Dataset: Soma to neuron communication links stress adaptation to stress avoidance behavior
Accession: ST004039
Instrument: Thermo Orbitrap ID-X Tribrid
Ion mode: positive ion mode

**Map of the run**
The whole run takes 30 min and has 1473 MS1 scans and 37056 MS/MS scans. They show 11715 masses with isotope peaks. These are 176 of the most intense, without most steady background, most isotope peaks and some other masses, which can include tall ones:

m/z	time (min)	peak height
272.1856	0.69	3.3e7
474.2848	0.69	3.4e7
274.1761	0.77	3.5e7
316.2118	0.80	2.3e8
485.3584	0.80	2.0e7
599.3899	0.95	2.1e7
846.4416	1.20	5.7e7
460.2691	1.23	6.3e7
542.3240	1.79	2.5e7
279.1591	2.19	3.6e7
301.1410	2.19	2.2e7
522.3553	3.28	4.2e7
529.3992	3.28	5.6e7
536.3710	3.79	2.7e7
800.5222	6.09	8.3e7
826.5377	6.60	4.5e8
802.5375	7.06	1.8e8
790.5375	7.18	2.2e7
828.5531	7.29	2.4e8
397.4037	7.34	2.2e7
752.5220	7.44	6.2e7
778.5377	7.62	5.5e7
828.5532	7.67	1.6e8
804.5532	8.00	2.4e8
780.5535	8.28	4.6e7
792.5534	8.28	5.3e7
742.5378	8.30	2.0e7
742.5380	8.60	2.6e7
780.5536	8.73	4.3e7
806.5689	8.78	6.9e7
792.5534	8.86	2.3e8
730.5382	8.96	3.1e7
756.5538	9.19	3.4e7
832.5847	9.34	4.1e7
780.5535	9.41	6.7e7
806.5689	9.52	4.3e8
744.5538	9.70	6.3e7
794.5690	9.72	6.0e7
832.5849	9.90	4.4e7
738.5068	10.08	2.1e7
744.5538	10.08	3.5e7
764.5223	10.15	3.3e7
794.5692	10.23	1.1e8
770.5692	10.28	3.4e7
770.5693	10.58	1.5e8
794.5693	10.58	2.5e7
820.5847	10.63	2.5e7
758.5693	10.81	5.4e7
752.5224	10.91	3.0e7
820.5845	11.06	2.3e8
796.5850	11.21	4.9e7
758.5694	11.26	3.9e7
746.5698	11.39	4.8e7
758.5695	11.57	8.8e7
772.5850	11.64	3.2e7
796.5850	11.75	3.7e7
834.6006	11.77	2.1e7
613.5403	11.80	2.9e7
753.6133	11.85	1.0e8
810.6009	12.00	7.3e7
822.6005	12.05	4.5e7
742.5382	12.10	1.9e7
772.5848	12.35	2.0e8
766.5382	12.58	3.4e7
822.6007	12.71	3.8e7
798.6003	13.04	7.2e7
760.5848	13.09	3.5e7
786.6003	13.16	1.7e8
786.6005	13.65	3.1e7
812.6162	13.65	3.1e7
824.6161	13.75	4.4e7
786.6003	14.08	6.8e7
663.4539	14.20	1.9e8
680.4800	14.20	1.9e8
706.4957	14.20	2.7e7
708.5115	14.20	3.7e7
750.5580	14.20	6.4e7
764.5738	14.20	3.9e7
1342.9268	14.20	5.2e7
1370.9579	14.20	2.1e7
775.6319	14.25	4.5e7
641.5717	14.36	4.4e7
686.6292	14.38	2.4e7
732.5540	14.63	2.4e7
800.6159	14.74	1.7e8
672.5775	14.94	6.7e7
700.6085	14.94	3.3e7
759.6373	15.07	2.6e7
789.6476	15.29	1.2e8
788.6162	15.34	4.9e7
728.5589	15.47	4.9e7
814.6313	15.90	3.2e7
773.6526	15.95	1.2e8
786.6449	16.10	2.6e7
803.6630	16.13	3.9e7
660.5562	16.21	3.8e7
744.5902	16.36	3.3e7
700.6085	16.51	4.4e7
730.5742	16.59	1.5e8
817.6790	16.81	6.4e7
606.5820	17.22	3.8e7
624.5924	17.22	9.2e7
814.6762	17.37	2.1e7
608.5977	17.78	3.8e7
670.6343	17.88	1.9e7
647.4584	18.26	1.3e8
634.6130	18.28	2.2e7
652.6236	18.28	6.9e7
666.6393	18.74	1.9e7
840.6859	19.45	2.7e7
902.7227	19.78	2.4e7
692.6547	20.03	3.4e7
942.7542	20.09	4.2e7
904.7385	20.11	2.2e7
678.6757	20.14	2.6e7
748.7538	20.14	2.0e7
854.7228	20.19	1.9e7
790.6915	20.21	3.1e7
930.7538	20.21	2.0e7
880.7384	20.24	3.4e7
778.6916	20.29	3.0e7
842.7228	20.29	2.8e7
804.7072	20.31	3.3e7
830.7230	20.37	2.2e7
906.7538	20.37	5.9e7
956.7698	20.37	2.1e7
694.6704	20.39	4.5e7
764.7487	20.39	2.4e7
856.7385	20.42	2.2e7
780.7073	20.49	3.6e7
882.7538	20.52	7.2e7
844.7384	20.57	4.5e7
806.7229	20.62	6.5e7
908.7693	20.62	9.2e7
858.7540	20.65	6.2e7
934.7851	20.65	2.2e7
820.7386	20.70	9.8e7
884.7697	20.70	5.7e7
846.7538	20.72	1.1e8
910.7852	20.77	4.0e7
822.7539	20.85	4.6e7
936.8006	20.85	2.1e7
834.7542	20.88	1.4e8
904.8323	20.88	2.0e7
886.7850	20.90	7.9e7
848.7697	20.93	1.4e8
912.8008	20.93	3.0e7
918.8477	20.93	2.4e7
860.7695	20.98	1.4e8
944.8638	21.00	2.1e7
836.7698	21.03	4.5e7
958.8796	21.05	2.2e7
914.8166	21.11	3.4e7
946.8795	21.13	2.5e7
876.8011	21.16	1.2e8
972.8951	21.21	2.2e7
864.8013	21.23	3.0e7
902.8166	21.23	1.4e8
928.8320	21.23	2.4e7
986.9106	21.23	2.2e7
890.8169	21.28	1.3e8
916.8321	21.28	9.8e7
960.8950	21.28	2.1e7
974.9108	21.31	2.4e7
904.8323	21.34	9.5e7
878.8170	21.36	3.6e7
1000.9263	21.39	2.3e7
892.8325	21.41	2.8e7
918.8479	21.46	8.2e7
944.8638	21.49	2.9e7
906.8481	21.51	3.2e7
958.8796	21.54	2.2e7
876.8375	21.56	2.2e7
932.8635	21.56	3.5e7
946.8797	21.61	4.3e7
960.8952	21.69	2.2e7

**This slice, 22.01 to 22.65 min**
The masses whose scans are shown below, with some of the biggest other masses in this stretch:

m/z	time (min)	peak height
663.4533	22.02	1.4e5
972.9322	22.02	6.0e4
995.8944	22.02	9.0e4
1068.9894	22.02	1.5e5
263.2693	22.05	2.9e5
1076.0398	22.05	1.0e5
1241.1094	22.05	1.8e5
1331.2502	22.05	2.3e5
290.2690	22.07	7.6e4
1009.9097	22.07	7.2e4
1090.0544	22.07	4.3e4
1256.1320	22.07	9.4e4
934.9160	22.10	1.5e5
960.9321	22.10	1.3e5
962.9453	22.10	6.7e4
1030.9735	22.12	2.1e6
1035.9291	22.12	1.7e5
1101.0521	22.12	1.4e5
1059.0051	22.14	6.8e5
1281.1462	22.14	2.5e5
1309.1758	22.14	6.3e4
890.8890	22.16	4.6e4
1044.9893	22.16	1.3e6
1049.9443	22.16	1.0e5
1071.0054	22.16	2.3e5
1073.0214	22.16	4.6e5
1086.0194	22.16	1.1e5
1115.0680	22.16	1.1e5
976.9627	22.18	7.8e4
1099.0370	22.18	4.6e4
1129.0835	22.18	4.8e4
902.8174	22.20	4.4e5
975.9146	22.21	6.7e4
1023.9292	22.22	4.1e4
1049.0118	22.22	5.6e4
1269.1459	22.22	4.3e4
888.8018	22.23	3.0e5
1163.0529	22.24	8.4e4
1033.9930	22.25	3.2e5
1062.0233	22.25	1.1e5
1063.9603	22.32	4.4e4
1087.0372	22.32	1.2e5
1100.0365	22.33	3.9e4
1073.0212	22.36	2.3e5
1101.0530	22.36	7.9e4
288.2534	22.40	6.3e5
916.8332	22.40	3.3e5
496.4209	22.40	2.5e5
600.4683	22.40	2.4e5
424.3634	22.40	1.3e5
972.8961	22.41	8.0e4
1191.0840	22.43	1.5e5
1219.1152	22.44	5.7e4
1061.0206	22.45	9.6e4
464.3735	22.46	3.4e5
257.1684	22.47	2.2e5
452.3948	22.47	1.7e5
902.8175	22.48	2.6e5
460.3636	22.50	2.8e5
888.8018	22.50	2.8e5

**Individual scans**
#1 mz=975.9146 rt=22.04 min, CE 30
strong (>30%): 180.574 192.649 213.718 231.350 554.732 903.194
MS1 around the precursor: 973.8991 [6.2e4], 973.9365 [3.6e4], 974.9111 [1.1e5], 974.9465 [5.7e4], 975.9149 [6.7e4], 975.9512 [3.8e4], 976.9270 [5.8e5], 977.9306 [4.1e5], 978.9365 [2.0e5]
Tentative composition C62H120NO6+. What was isolated is the M+1 isotope of that ion.

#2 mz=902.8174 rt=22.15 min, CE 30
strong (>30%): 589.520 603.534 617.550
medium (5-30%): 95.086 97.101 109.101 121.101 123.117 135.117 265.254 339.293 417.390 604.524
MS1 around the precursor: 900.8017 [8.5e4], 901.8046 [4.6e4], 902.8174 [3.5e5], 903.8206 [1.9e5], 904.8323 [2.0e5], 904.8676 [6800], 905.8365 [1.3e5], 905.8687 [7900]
triacylglycerol; TG 54:3; C57H104O6; [M+NH4]+.
Annotated peaks:
617.550 C40H73O4+
603.534 C39H71O4+
135.117 C10H15+
123.117 C9H15+
121.101 C9H13+
109.101 C8H13+
97.101 C7H13+
95.086 C7H11+

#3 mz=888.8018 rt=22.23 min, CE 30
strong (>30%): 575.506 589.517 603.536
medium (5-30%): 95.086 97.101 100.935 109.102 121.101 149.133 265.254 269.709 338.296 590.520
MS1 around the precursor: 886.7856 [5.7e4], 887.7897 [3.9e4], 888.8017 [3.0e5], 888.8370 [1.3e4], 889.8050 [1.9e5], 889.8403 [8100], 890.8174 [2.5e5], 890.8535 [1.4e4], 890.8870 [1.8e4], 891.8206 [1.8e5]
Level 3: TG 53:3 | C56H102O6 | [M+NH4]+. Only the total of carbons and double bonds is known.
Annotated peaks:
589.517 C38H69O4+
149.133 C11H17+
121.101 C9H13+
109.102 C8H13+
97.101 C7H13+
95.086 C7H11+

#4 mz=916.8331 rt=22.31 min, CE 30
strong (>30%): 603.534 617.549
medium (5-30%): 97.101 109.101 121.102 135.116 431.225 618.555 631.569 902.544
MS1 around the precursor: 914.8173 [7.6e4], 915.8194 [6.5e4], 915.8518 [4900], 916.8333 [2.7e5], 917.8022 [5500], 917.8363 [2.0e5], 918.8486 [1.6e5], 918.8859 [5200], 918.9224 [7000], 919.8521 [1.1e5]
[M+NH4]+ of TG 55:3, C58H106O6 (rule-based lipid annotation).
Annotated peaks:
617.549 C40H73O4+
603.534 C39H71O4+
135.116 C10H15+
109.101 C8H13+
97.101 C7H13+

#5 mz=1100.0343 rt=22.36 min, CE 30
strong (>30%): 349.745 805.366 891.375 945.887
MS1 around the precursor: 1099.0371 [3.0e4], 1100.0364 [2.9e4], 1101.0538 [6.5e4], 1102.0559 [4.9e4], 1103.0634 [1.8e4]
Tentative composition C70H135N2O6+. This ion alone may not settle the call. Some main peaks are unassigned, so the spectrum may be mixed.

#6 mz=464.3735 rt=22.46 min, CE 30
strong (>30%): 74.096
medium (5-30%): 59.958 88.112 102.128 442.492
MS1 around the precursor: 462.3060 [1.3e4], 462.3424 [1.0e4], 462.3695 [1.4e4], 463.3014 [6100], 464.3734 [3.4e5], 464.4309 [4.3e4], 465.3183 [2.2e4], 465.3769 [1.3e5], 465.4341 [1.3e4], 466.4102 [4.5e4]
Ion formula C28H50NO4+; adduct and structure open. Confidence 0.98.
Annotated peaks:
102.128 C6H16N+
88.112 C5H14N+
74.096 C4H12N+

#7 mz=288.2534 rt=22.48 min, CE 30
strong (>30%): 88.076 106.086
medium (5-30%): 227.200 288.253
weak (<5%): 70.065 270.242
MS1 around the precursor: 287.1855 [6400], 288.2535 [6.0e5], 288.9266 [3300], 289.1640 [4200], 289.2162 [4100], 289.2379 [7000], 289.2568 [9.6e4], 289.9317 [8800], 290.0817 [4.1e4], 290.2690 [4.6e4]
Neutral formula C16H33NO3 ([M+H]+); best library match Lauryl diethanolamide, SMILES C(CCCCCCCC)CCC(=O)N(CCO)CCO. The spectrum does not place double bonds or branches. (Lipids and lipid-like molecules / Fatty Acyls).
Annotated peaks:
288.253 C16H34NO3+ (precursor)
270.242 C16H32NO2+ (H2O lost)
227.200 C14H27O2+ (C2H7NO lost)
106.086 C4H12NO2+
88.076 C4H10NO+
70.065 C4H8N+

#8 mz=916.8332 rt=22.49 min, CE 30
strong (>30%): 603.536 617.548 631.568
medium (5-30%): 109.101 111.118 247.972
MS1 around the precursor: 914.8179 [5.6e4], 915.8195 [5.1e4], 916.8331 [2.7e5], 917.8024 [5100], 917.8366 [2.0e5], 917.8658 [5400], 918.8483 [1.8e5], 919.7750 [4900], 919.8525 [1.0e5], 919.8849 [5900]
Lipid: TG 55:3 (C58H106O6, [M+NH4]+).
Annotated peaks:
617.548 C40H73O4+
111.118 C8H15+
109.101 C8H13+

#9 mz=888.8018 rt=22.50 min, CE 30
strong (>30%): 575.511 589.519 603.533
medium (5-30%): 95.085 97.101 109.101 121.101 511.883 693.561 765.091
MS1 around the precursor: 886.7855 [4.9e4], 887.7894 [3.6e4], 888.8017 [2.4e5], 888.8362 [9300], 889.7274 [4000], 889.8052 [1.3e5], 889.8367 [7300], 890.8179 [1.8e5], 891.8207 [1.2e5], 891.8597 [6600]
Ion formula C56H106NO6+; adduct and structure open. Confidence 1.00. Likely class: Glycerolipids.
Annotated peaks:
603.533 C39H71O4+
589.519 C38H69O4+
121.101 C9H13+
109.101 C8H13+
97.101 C7H13+
95.085 C7H11+

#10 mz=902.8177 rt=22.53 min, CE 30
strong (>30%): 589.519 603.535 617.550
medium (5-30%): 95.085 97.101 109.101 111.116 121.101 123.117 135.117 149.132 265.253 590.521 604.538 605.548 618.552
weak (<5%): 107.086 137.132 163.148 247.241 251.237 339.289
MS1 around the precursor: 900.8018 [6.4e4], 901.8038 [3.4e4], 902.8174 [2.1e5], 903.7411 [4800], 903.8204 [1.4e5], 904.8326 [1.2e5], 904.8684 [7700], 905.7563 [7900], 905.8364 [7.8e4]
Lipid: TG 54:3 (C57H104O6, [M+NH4]+).
Annotated peaks:
617.550 C40H73O4+
605.548 C39H73O4+
603.535 C39H71O4+
589.519 C38H69O4+
339.289 C21H39O3+
265.253 C18H33O+
251.237 C17H31O+
247.241 C18H31+
163.148 C12H19+
149.132 C11H17+
137.132 C10H17+
135.117 C10H15+
123.117 C9H15+
121.101 C9H13+
111.116 C8H15+
109.101 C8H13+
107.086 C8H11+
97.101 C7H13+
95.085 C7H11+

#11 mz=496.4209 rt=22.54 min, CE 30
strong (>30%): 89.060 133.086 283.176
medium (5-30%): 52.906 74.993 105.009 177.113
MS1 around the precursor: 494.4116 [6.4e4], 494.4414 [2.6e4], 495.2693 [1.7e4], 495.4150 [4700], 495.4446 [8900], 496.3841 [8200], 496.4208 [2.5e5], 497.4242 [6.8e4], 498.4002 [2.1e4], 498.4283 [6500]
C26H58NO7+; most likely C26H54O7 as [M+NH4]+. No structure assigned. Confidence 0.90. Likely class: Organooxygen compounds.

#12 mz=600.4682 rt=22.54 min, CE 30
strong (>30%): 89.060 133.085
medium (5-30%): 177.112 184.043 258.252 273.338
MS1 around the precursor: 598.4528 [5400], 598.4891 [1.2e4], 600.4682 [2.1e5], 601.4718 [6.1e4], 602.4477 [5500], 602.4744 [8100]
[M+NH4]+ of C30H62O10; probably Polidocanol, CCCCCCCCCCCCOCCOCCOCCOCCOCCOCCOCCOCCOCCO or a near isomer. Confidence 0.86. Likely class: Organooxygen compounds.
Annotated peaks:
177.112 C8H17O4+
133.085 C6H13O3+
89.060 C4H9O2+

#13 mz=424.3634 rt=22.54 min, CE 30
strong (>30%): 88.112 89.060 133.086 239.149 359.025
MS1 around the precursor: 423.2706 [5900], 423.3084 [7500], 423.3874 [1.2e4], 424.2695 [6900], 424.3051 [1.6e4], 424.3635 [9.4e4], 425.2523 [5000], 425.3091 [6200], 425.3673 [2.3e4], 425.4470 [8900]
Ion formula C22H50NO6+; adduct and structure open. Confidence 0.91. Likely class: Organooxygen compounds.
Annotated peaks:
239.149 C10H23O6+

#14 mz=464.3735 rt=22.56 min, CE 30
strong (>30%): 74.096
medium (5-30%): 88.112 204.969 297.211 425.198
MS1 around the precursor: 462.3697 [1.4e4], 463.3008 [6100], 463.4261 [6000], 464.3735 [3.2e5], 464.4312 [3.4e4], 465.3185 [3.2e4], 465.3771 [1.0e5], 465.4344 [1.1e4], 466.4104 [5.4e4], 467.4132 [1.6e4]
Ion formula C28H50NO4+; adduct and structure open. Confidence 0.92.
Annotated peaks:
88.112 C5H14N+
74.096 C4H12N+

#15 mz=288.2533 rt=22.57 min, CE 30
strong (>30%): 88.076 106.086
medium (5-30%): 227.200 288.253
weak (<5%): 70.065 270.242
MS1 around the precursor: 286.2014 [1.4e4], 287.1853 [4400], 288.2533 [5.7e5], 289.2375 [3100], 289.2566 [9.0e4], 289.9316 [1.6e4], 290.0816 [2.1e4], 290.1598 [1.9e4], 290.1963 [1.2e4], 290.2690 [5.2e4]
[M+H]+ of Lauryl diethanolamide (C16H33NO3); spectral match. CCCCCCCCCCCC(=O)N(CCO)CCO The spectrum does not place double bonds or branches. Belongs to Lipids and lipid-like molecules > Fatty Acyls.
Annotated peaks:
288.253 C16H34NO3+ (precursor)
270.242 C16H32NO2+ (H2O lost)
227.200 C14H27O2+ (C2H7NO lost)
106.086 C4H12NO2+
88.076 C4H10NO+
70.065 C4H8N+

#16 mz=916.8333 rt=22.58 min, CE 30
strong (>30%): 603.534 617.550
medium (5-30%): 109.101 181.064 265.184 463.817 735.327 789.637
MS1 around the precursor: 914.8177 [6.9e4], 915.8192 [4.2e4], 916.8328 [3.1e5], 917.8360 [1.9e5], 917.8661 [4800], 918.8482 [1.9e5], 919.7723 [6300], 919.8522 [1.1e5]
Lipid: TG 55:3 (C58H106O6, [M+NH4]+).
Annotated peaks:
617.550 C40H73O4+
603.534 C39H71O4+
181.064 C13H9O+
109.101 C8H13+

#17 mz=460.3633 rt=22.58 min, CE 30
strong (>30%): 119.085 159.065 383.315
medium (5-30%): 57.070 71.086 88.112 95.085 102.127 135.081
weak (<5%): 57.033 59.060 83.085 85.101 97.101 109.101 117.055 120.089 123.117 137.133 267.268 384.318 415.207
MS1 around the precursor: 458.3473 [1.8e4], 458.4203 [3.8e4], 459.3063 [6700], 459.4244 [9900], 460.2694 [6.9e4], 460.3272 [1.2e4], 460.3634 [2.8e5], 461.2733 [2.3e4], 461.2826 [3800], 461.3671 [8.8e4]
Tentative composition C25H50NO6+.
Annotated peaks:
383.315 C23H43O4+ (C2H7NO2 lost)
267.268 C18H35O+
159.065 C7H11O4+
135.081 C9H11O+
119.085 C9H11+
109.101 C8H13+
95.085 C7H11+
85.101 C6H13+
71.086 C5H11+
57.070 C4H9+

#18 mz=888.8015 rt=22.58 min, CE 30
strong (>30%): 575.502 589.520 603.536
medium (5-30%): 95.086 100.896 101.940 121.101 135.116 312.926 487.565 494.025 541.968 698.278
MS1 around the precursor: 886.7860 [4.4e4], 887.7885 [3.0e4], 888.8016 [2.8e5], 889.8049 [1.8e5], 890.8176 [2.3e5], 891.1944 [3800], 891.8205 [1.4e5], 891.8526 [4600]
[M+NH4]+ of TG 53:3, C56H102O6 (rule-based lipid annotation).
Annotated peaks:
589.520 C38H69O4+
575.502 C37H67O4+
135.116 C10H15+
121.101 C9H13+
95.086 C7H11+

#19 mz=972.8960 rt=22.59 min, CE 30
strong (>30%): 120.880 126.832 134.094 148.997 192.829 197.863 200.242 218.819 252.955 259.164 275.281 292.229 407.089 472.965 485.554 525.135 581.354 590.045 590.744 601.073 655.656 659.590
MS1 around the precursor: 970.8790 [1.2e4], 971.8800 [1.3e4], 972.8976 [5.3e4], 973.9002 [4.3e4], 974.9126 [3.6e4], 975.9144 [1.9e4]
Tentative composition C62H118NO6+. Some main peaks are unassigned, so the spectrum may be mixed.

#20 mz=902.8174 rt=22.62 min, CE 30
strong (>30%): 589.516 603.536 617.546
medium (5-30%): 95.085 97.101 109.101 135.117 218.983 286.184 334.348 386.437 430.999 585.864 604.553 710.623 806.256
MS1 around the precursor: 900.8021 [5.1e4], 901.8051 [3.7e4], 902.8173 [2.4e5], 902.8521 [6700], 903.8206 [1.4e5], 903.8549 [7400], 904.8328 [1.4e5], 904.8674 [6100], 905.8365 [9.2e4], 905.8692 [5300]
triacylglycerol; TG 54:3; C57H104O6; [M+NH4]+.
Annotated peaks:
135.117 C10H15+
109.101 C8H13+
97.101 C7H13+
95.085 C7H11+

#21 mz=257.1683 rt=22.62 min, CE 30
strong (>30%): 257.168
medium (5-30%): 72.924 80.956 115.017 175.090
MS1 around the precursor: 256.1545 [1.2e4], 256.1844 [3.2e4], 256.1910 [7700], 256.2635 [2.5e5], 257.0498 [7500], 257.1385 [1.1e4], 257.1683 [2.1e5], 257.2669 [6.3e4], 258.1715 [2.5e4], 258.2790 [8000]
Tentative composition C13H25N2OS+. This scan alone may not settle the call.

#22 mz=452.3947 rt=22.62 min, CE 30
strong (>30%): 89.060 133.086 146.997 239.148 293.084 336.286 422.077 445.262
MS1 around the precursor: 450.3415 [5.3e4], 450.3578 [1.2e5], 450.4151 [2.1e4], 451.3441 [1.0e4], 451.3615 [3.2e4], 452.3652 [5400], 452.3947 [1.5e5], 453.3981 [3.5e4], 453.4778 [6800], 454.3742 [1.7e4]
[M+NH4]+ of C24H50O6; a weak lead is CCCCCCCCCCCCCCOCCOCCOCCOCCOCCO or something close to it. This scan alone may not settle the call. Confidence 0.50.
Annotated peaks:
239.148 C10H23O6+
Chance of each structure for C24H50O6 [M+NH4]+:
CCCCCCCCCCCCCCOCCOCCOCCOCCOCCO, p=27%
not listed, p=73%

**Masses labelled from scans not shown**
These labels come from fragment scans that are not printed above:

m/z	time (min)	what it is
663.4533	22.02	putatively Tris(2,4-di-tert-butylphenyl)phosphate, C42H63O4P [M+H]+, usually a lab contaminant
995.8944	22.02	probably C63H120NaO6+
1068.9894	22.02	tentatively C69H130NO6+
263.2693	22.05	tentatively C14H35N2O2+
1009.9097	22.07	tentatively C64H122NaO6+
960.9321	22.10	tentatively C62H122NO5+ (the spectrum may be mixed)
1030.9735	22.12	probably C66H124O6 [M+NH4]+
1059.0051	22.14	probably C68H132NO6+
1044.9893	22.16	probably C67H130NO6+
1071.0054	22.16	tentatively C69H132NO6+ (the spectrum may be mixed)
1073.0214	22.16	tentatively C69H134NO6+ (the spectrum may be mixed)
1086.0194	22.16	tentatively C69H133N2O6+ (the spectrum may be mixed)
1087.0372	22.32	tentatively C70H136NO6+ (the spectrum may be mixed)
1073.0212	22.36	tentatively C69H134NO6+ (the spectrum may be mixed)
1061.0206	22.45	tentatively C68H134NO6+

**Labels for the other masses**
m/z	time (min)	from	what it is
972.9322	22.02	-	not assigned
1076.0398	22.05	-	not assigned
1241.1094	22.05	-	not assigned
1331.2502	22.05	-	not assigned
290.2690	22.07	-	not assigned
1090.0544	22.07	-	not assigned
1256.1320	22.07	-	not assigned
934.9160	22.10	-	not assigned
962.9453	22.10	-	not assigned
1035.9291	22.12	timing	probably [M+Na]+ of the molecule that gives 1030.9735 (C66H124O6)
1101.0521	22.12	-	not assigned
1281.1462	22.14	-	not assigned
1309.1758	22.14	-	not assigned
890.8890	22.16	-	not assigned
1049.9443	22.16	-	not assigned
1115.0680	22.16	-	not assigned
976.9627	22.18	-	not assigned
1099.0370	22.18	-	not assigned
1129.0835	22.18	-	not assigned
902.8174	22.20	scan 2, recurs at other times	TG 54:3, C57H104O6 [M+NH4]+ (perhaps background, or a peak's tail)
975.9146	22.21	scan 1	perhaps an isotope peak of C62H120NO6+
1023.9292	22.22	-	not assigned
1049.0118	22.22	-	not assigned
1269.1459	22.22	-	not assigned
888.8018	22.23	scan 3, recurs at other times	TG 53:3, C56H102O6 [M+NH4]+ (perhaps background, or a peak's tail)
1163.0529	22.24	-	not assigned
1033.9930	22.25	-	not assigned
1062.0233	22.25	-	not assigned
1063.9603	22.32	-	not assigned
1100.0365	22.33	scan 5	tentatively C70H135N2O6+ (the spectrum may be mixed)
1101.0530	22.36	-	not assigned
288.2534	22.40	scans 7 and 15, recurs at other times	putatively Lauryl diethanolamide or an isomer, C16H33NO3 [M+H]+, usually a lab contaminant (perhaps background, or a peak's tail)
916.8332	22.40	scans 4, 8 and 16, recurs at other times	TG 55:3, C58H106O6 [M+NH4]+ (perhaps background, or a peak's tail)
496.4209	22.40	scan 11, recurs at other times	probably C26H54O7 [M+NH4]+ (perhaps background, or a peak's tail)
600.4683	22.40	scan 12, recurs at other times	likely Polidocanol or an isomer, C30H62O10 [M+NH4]+, usually a lab contaminant (perhaps background, or a peak's tail)
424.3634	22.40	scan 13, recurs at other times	C22H50NO6+ (perhaps background, or a peak's tail)
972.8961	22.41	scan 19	tentatively C62H118NO6+ (the spectrum may be mixed)
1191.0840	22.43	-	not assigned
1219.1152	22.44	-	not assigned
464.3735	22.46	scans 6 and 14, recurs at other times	C28H50NO4+ (perhaps background, or a peak's tail)
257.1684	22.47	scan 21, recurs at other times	tentatively C13H25N2OS+ (perhaps background, or a peak's tail)
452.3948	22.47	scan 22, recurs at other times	tentatively CCCCCCCCCCCCCCOCCOCCOCCOCCOCCO or an isomer, C24H50O6 [M+NH4]+, usually a lab contaminant (perhaps background, or a peak's tail)
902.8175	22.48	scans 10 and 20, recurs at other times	TG 54:3, C57H104O6 [M+NH4]+ (perhaps background, or a peak's tail)
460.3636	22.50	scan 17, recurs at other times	tentatively C25H50NO6+ (perhaps background, or a peak's tail)
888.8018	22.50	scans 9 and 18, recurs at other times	TG 53:3, C56H102O6 [M+NH4]+ (perhaps background, or a peak's tail)

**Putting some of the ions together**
- At 22.12 min, 2 masses probably come from one molecule, C66H124O6: 1030.9735 [M+NH4]+ and 1035.9291 [M+Na]+.